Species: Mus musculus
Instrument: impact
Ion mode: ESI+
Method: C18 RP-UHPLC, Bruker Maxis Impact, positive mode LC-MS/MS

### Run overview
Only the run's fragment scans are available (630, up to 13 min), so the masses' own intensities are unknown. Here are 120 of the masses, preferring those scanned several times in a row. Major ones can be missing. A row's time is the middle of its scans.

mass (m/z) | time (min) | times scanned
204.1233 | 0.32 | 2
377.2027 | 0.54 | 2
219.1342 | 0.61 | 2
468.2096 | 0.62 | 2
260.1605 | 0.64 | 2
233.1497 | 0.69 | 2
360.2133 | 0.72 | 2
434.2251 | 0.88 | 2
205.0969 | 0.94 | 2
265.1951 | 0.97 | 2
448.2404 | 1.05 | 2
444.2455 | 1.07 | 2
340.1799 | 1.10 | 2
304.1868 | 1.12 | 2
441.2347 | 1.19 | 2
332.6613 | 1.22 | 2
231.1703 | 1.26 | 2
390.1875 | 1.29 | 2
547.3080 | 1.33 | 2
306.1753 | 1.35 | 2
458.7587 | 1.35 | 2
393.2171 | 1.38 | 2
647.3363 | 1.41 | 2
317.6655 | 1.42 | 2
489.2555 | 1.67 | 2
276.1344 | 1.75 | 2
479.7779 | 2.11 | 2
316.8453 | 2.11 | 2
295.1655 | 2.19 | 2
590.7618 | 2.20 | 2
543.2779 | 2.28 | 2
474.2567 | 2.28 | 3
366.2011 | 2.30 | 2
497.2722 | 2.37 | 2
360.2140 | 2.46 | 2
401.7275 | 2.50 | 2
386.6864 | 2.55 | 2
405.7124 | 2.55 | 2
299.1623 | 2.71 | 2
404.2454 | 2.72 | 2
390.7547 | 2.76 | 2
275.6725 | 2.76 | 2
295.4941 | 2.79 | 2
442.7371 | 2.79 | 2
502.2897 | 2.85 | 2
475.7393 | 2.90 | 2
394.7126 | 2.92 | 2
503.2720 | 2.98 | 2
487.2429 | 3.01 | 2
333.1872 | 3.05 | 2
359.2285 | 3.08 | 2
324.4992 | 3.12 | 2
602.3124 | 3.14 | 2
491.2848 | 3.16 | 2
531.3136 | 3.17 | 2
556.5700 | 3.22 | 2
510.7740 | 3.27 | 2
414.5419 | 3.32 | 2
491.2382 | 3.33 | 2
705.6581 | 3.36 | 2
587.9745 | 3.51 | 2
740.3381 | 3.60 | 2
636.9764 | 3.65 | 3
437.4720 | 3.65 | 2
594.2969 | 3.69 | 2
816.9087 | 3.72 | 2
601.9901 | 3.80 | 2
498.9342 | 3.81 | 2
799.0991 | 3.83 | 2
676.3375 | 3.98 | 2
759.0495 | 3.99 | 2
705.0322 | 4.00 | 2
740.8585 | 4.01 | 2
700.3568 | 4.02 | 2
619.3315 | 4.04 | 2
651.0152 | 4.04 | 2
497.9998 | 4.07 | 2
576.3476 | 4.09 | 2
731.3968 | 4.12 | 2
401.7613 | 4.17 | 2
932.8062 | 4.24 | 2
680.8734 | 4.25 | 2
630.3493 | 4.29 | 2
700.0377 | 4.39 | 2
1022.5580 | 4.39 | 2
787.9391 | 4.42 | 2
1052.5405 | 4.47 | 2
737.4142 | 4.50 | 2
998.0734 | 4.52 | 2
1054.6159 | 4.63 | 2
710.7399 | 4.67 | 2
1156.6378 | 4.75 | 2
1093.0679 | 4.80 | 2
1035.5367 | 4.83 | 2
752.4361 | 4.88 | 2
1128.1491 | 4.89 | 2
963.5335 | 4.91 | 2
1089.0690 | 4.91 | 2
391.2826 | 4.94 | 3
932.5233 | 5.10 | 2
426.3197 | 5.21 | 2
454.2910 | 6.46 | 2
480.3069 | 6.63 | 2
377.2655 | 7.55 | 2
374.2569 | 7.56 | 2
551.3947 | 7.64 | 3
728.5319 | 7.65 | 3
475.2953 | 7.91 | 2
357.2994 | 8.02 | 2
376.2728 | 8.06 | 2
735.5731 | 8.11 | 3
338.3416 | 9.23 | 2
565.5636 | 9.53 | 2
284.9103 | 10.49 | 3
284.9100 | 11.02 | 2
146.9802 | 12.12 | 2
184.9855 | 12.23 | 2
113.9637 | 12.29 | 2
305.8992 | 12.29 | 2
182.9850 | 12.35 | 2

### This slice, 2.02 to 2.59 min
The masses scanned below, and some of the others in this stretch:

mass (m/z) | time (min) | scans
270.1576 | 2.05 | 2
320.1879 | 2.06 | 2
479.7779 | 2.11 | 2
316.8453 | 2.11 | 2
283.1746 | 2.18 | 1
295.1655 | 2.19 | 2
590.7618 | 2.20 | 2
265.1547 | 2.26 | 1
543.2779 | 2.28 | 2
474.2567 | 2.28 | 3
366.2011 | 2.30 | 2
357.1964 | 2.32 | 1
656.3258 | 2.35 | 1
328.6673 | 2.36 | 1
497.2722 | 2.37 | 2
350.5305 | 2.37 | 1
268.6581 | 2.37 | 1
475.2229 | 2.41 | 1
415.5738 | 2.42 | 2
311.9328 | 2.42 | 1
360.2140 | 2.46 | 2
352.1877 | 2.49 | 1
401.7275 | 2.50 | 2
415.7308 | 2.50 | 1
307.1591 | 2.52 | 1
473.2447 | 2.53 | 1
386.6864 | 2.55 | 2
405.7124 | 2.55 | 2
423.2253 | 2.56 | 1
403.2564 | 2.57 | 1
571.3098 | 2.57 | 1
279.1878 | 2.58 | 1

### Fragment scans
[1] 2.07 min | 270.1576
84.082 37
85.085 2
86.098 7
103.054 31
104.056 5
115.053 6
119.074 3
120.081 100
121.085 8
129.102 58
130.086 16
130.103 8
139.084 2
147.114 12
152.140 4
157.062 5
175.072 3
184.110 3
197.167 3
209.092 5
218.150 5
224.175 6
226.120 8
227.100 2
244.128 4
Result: Low-mass fragments fit 86.098 C5H12N+, 84.082 C5H10N+. Commonly read as 84.082 (lysine or pipecolate immonium), though other structures fit. Formula: undetermined. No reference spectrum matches.

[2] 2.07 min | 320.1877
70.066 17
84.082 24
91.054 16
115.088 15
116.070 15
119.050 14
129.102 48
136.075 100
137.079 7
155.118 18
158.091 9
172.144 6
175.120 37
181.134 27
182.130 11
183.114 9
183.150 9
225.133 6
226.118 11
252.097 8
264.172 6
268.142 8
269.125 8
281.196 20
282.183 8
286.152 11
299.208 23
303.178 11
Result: Low-mass fragments fit 116.070 C5H10NO2+, 115.088 C5H11N2O+, 91.054 C7H7+, 84.082 C5H10N+, 70.066 C4H8N+. Commonly read as 91.054 (benzyl or tropylium), 84.082 (lysine or pipecolate immonium), 70.066 (proline immonium), though other structures fit. Formula: undetermined. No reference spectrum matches.

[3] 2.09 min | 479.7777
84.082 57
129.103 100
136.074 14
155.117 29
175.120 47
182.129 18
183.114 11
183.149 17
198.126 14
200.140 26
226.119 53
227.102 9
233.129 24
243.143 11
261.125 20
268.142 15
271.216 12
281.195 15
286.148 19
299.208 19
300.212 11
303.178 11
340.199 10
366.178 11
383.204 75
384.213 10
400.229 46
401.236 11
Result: Low-mass fragments fit 84.082 C5H10N+. Commonly read as 84.082 (lysine or pipecolate immonium), though other structures fit. Formula: undetermined. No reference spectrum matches.

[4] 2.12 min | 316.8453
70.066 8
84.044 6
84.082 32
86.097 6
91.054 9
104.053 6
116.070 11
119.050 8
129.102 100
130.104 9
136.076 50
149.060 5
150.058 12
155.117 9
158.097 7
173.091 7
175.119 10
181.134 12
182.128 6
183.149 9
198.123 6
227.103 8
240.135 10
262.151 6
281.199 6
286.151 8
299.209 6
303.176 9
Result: Low-mass fragments fit 116.070 C5H10NO2+, 86.097 C5H12N+, 84.082 C5H10N+, 70.066 C4H8N+. Commonly read as 84.082 (lysine or pipecolate immonium), though other structures fit. Formula: undetermined. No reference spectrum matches.

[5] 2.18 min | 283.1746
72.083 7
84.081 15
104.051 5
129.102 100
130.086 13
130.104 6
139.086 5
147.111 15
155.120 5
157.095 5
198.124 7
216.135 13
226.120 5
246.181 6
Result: Low-mass fragments fit 147.111 C6H15N2O2+, 84.081 C5H10N+. Commonly read as 84.081 (lysine or pipecolate immonium), though other structures fit. Formula candidates: C13H23N4O3+ 0.10. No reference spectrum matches.

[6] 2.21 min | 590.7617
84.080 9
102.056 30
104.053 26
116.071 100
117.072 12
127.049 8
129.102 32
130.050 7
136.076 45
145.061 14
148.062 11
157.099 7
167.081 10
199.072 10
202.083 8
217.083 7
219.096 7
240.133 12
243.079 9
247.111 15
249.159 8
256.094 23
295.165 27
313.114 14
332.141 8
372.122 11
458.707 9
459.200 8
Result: Low-mass fragments fit 116.071 C5H10NO2+, 102.056 C4H8NO2+, 84.080 C5H10N+. Formula: undetermined. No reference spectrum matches.

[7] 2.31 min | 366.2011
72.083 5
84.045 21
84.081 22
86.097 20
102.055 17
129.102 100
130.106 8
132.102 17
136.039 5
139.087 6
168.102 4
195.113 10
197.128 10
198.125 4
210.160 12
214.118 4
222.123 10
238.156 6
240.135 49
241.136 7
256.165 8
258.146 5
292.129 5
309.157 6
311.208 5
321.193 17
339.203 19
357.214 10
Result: Ion C18H28N3O5+, likely [M+H]+ of C18H27N3O5; structure open. This scan alone may not settle the call.
Peaks: 292.129: C14H18N3O4+ loss of C4H10O | 256.165: C12H22N3O3+ | 240.135: C11H18N3O3+ | 222.123: C11H16N3O2+ | 214.118: C9H16N3O3+ | 210.160: C11H20N3O+ | 197.128: C10H17N2O2+ | 195.113: C10H15N2O2+ | 168.102: C9H14NO2+ | 139.087: C7H11N2O+ | 136.039: C7H6NO2+ | 132.102: C6H14NO2+ | 102.055: C4H8NO2+ | 86.097: C5H12N+ | 84.081: C5H10N+ | 84.045: C4H6NO+

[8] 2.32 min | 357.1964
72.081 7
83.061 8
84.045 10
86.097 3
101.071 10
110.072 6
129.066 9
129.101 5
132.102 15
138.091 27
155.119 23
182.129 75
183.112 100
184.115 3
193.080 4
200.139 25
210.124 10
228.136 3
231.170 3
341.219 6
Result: Low-mass fragments fit 101.071 C4H9N2O+, 84.045 C4H6NO+, 83.061 C4H7N2+, 72.081 C4H10N+. Formula: undetermined. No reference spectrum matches.

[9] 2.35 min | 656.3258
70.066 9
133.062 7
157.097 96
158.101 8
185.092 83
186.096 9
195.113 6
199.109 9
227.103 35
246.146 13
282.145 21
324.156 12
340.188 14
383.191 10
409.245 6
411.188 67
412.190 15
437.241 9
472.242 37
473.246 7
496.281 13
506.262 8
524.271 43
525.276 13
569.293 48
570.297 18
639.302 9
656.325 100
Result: Tentatively CCC(C)C(NC(=O)C(CCC(=O)O)NC(=O)C1CCCN1C(=O)C1CCCN1C(=O)C(N)CO)C(=O)NC(CC(N)=O)C(=O)O or a related isomer (C28H45N7O11, [M+H]+). Likely class: Polypeptides.
Chance of each structure for C28H45N7O11 [M+H]+: CCC(C)C(NC(=O)C(CCC(=O)O)NC(=O)C1CCCN1C(=O)C1CCCN1C(=O)C(N)CO)C(=O)NC(CC(N)=O)C(=O)O 28% | something else 72%
Peaks: 656.325: C28H46N7O11+ precursor | 639.302: C28H43N6O11+ loss of NH3 | 569.293: C25H41N6O9+ loss of C3H5NO2 | 195.113: C10H15N2O2+ | 185.092: C8H13N2O3+ | 157.097: C7H13N2O2+ | 133.062: C4H9N2O3+ | 70.066: C4H8N+

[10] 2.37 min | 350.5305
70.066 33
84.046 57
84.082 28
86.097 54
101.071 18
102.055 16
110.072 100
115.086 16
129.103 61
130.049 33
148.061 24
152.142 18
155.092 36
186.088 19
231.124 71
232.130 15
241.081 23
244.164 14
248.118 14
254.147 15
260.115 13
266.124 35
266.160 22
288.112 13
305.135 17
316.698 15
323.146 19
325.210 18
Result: Low-mass fragments fit 115.086 C5H11N2O+, 102.055 C4H8NO2+, 101.071 C4H9N2O+, 86.097 C5H12N+, 84.082 C5H10N+, 84.046 C4H6NO+, 70.066 C4H8N+. Commonly read as 86.097 (leucine or isoleucine immonium), 84.082 (lysine or pipecolate immonium), 84.046 (glutamate or glutamine fragment), though other structures fit. Formula: undetermined. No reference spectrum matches.

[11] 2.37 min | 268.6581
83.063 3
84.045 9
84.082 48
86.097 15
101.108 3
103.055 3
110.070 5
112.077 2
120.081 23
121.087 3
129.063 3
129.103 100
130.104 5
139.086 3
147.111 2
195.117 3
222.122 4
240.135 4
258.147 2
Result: Formula: undetermined. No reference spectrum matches.

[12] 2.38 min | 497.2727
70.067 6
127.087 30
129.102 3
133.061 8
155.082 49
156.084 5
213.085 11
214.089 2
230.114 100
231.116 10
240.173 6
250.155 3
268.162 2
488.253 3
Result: Tentatively CCC(C)C(NC(=O)C1CCCN1C(=O)CN)C(=O)N1CCCC1C(=O)NC(CC(N)=O)C(=O)O or a related isomer (C22H36N6O7, [M+H]+). Likely class: Polypeptides.
Peaks: 230.114: C9H16N3O4+ | 155.082: C7H11N2O2+ | 133.061: C4H9N2O3+ | 127.087: C6H11N2O+

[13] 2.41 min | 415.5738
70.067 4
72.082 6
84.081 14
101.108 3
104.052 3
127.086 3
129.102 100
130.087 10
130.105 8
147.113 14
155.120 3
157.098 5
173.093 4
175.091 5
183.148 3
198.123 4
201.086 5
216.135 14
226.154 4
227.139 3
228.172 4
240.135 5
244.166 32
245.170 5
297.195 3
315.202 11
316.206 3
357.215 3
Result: Low-mass fragments fit 84.081 C5H10N+, 72.082 C4H10N+. Formula: undetermined. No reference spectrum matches.

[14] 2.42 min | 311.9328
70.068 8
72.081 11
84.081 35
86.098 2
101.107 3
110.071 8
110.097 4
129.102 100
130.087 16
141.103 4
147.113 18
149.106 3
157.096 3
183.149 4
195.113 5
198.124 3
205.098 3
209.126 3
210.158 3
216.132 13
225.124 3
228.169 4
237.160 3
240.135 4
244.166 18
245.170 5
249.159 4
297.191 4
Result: Low-mass fragments fit 84.081 C5H10N+, 72.081 C4H10N+. Commonly read as 84.081 (lysine or pipecolate immonium), though other structures fit. Formula: undetermined. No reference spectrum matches.

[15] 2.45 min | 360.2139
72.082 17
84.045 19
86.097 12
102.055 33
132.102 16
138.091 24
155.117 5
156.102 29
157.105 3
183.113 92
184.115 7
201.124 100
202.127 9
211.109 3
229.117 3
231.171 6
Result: Tentatively Glu-Val-Leu, CC(C)CC(NC(=O)C(NC(=O)C(N)CCC(=O)O)C(C)C)C(=O)O or a related isomer (C16H29N3O6, [M+H]+).
Chance of each structure for C16H29N3O6 [M+H]+: Glu-Val-Leu, CC(C)CC(NC(=O)C(NC(=O)C(N)CCC(=O)O)C(C)C)C(=O)O 32% | Glu-Val-Ile, CCC(C)C(NC(=O)C(NC(=O)C(N)CCC(=O)O)C(C)C)C(=O)O 11% | something else 57%
Peaks: 231.171: C11H23N2O3+ | 201.124: C9H17N2O3+ | 183.113: C9H15N2O2+ | 156.102: C8H14NO2+ | 155.117: C8H15N2O+ | 138.091: C8H12NO+ | 132.102: C6H14NO2+ | 102.055: C4H8NO2+ | 86.097: C5H12N+ | 84.045: C4H6NO+ | 72.082: C4H10N+

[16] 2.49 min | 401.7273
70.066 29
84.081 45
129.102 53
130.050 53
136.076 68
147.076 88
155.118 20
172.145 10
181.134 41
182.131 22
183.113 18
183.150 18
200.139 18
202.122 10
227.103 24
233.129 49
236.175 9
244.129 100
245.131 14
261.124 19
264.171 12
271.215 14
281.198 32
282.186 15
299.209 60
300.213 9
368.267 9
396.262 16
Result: Low-mass fragments fit 84.081 C5H10N+, 70.066 C4H8N+. Commonly read as 84.081 (lysine or pipecolate immonium), 70.066 (proline immonium), though other structures fit. Formula: undetermined. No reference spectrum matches.

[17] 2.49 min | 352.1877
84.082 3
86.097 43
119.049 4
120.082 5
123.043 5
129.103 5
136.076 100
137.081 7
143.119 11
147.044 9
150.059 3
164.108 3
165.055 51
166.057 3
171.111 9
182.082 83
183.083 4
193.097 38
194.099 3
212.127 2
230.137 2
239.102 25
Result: Ion C17H26N3O5+, likely [M+H]+ of C17H25N3O5; structure open. Likely class: Polypeptides. This scan alone may not settle the call.
Chance of each structure for C17H25N3O5 [M+H]+: Leu-Gly-Tyr, CC(C)CC(N)C(=O)NCC(=O)NC(Cc1ccc(O)cc1)C(=O)O 46% | Ile-Gly-Tyr, CCC(C)C(N)C(=O)NCC(=O)NC(Cc1ccc(O)cc1)C(=O)O 6% | Gly-Leu-Tyr, CC(C)CC(NC(=O)CN)C(=O)NC(Cc1ccc(O)cc1)C(=O)O 4% | something else 44%
Peaks: 239.102: C11H15N2O4+ | 193.097: C10H13N2O2+ | 182.082: C9H12NO3+ | 171.111: C8H15N2O2+ | 165.055: C9H9O3+ | 147.044: C9H7O2+ | 143.119: C7H15N2O+ | 136.076: C8H10NO+ | 119.049: C8H7O+ | 86.097: C5H12N+

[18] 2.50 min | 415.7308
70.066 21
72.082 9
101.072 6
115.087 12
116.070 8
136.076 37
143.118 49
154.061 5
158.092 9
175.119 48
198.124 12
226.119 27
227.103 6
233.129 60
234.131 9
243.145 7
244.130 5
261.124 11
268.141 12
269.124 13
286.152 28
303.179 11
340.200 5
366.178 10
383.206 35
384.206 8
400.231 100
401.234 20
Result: Low-mass fragments fit 116.070 C5H10NO2+, 115.087 C5H11N2O+, 101.072 C4H9N2O+, 72.082 C4H10N+, 70.066 C4H8N+. Commonly read as 70.066 (proline immonium), though other structures fit. Formula: undetermined. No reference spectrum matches.

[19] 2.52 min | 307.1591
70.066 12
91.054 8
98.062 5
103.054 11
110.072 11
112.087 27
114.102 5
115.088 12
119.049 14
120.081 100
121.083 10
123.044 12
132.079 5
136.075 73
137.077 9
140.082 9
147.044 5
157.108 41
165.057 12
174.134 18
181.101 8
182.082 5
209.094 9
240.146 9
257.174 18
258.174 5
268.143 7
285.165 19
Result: Low-mass fragments fit 115.088 C5H11N2O+, 91.054 C7H7+, 70.066 C4H8N+. Formula: undetermined. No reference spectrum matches.

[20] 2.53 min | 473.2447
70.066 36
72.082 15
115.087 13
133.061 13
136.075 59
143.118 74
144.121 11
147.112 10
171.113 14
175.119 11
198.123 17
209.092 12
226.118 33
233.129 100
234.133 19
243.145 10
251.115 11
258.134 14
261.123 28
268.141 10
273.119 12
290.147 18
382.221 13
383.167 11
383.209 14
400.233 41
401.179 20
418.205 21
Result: Low-mass fragments fit 115.087 C5H11N2O+, 72.082 C4H10N+, 70.066 C4H8N+. Commonly read as 70.066 (proline immonium), though other structures fit. Formula: undetermined. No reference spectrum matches.

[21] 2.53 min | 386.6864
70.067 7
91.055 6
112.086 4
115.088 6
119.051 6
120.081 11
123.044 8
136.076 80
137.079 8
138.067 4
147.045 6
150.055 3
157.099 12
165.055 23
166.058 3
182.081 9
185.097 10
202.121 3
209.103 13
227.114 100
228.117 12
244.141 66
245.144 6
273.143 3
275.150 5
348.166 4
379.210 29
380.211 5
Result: Low-mass fragments fit 115.088 C5H11N2O+, 70.067 C4H8N+. Formula: undetermined. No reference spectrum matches.

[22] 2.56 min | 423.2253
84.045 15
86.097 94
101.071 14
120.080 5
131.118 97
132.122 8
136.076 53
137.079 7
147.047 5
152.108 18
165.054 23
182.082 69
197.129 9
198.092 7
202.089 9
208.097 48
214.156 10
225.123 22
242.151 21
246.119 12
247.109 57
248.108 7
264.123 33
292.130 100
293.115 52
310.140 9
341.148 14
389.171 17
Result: Tentatively Leu-Gln-Tyr, CC(C)CC(N)C(=O)NC(CCC(N)=O)C(=O)NC(Cc1ccc(O)cc1)C(=O)O or a related isomer (C20H30N4O6, [M+H]+). Likely class: Polypeptides.
Chance of each structure for C20H30N4O6 [M+H]+: Leu-Gln-Tyr, CC(C)CC(N)C(=O)NC(CCC(N)=O)C(=O)NC(Cc1ccc(O)cc1)C(=O)O 41% | Ile-Gln-Tyr, CCC(C)C(N)C(=O)NC(CCC(N)=O)C(=O)NC(Cc1ccc(O)cc1)C(=O)O 16% | something else 43%
Peaks: 264.123: C14H18NO4+ | 248.108: C17H14NO+ | 225.123: C11H17N2O3+ | 214.156: C10H20N3O2+ | 208.097: C11H14NO3+ | 198.092: C13H12NO+ | 197.129: C10H17N2O2+ | 182.082: C9H12NO3+ | 165.054: C9H9O3+ | 152.108: C9H14NO+ | 136.076: C8H10NO+ | 131.118: C6H15N2O+ | 101.071: C4H9N2O+ | 86.097: C5H12N+ | 84.045: C4H6NO+

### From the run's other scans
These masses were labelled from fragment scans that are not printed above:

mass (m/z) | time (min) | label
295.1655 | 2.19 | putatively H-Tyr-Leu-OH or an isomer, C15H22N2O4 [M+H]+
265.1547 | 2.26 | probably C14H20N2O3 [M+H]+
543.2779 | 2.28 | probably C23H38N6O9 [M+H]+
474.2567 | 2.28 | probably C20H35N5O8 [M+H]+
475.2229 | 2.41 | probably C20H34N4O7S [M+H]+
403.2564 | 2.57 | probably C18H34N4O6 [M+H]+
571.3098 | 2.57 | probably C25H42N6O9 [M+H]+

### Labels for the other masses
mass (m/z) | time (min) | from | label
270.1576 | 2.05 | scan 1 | unknown
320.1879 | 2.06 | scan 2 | unknown
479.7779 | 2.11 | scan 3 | unknown
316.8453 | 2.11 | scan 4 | unknown
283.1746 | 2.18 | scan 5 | unknown
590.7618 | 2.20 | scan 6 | unknown
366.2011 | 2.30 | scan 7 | probably C18H27N3O5 [M+H]+
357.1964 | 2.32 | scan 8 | unknown
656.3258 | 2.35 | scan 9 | tentatively CCC(C)C(NC(=O)C(CCC(=O)O)NC(=O)C1CCCN1C(=O)C1CCCN1C(=O)C(N)CO)C(=O)NC(CC(N)=O)C(=O)O or an isomer, C28H45N7O11 [M+H]+
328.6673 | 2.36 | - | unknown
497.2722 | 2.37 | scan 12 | tentatively CCC(C)C(NC(=O)C1CCCN1C(=O)CN)C(=O)N1CCCC1C(=O)NC(CC(N)=O)C(=O)O or an isomer, C22H36N6O7 [M+H]+
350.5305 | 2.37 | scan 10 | unknown
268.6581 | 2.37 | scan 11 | unknown
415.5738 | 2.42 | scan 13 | unknown
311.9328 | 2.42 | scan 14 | unknown
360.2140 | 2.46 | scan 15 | tentatively Glu-Val-Leu or an isomer, C16H29N3O6 [M+H]+
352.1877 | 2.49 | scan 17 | probably C17H25N3O5 [M+H]+
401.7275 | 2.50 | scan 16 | unknown
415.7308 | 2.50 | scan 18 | unknown
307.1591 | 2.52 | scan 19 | unknown
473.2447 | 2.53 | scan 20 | unknown
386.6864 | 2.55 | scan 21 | unknown
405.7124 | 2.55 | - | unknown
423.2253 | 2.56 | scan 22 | tentatively Leu-Gln-Tyr or an isomer, C20H30N4O6 [M+H]+
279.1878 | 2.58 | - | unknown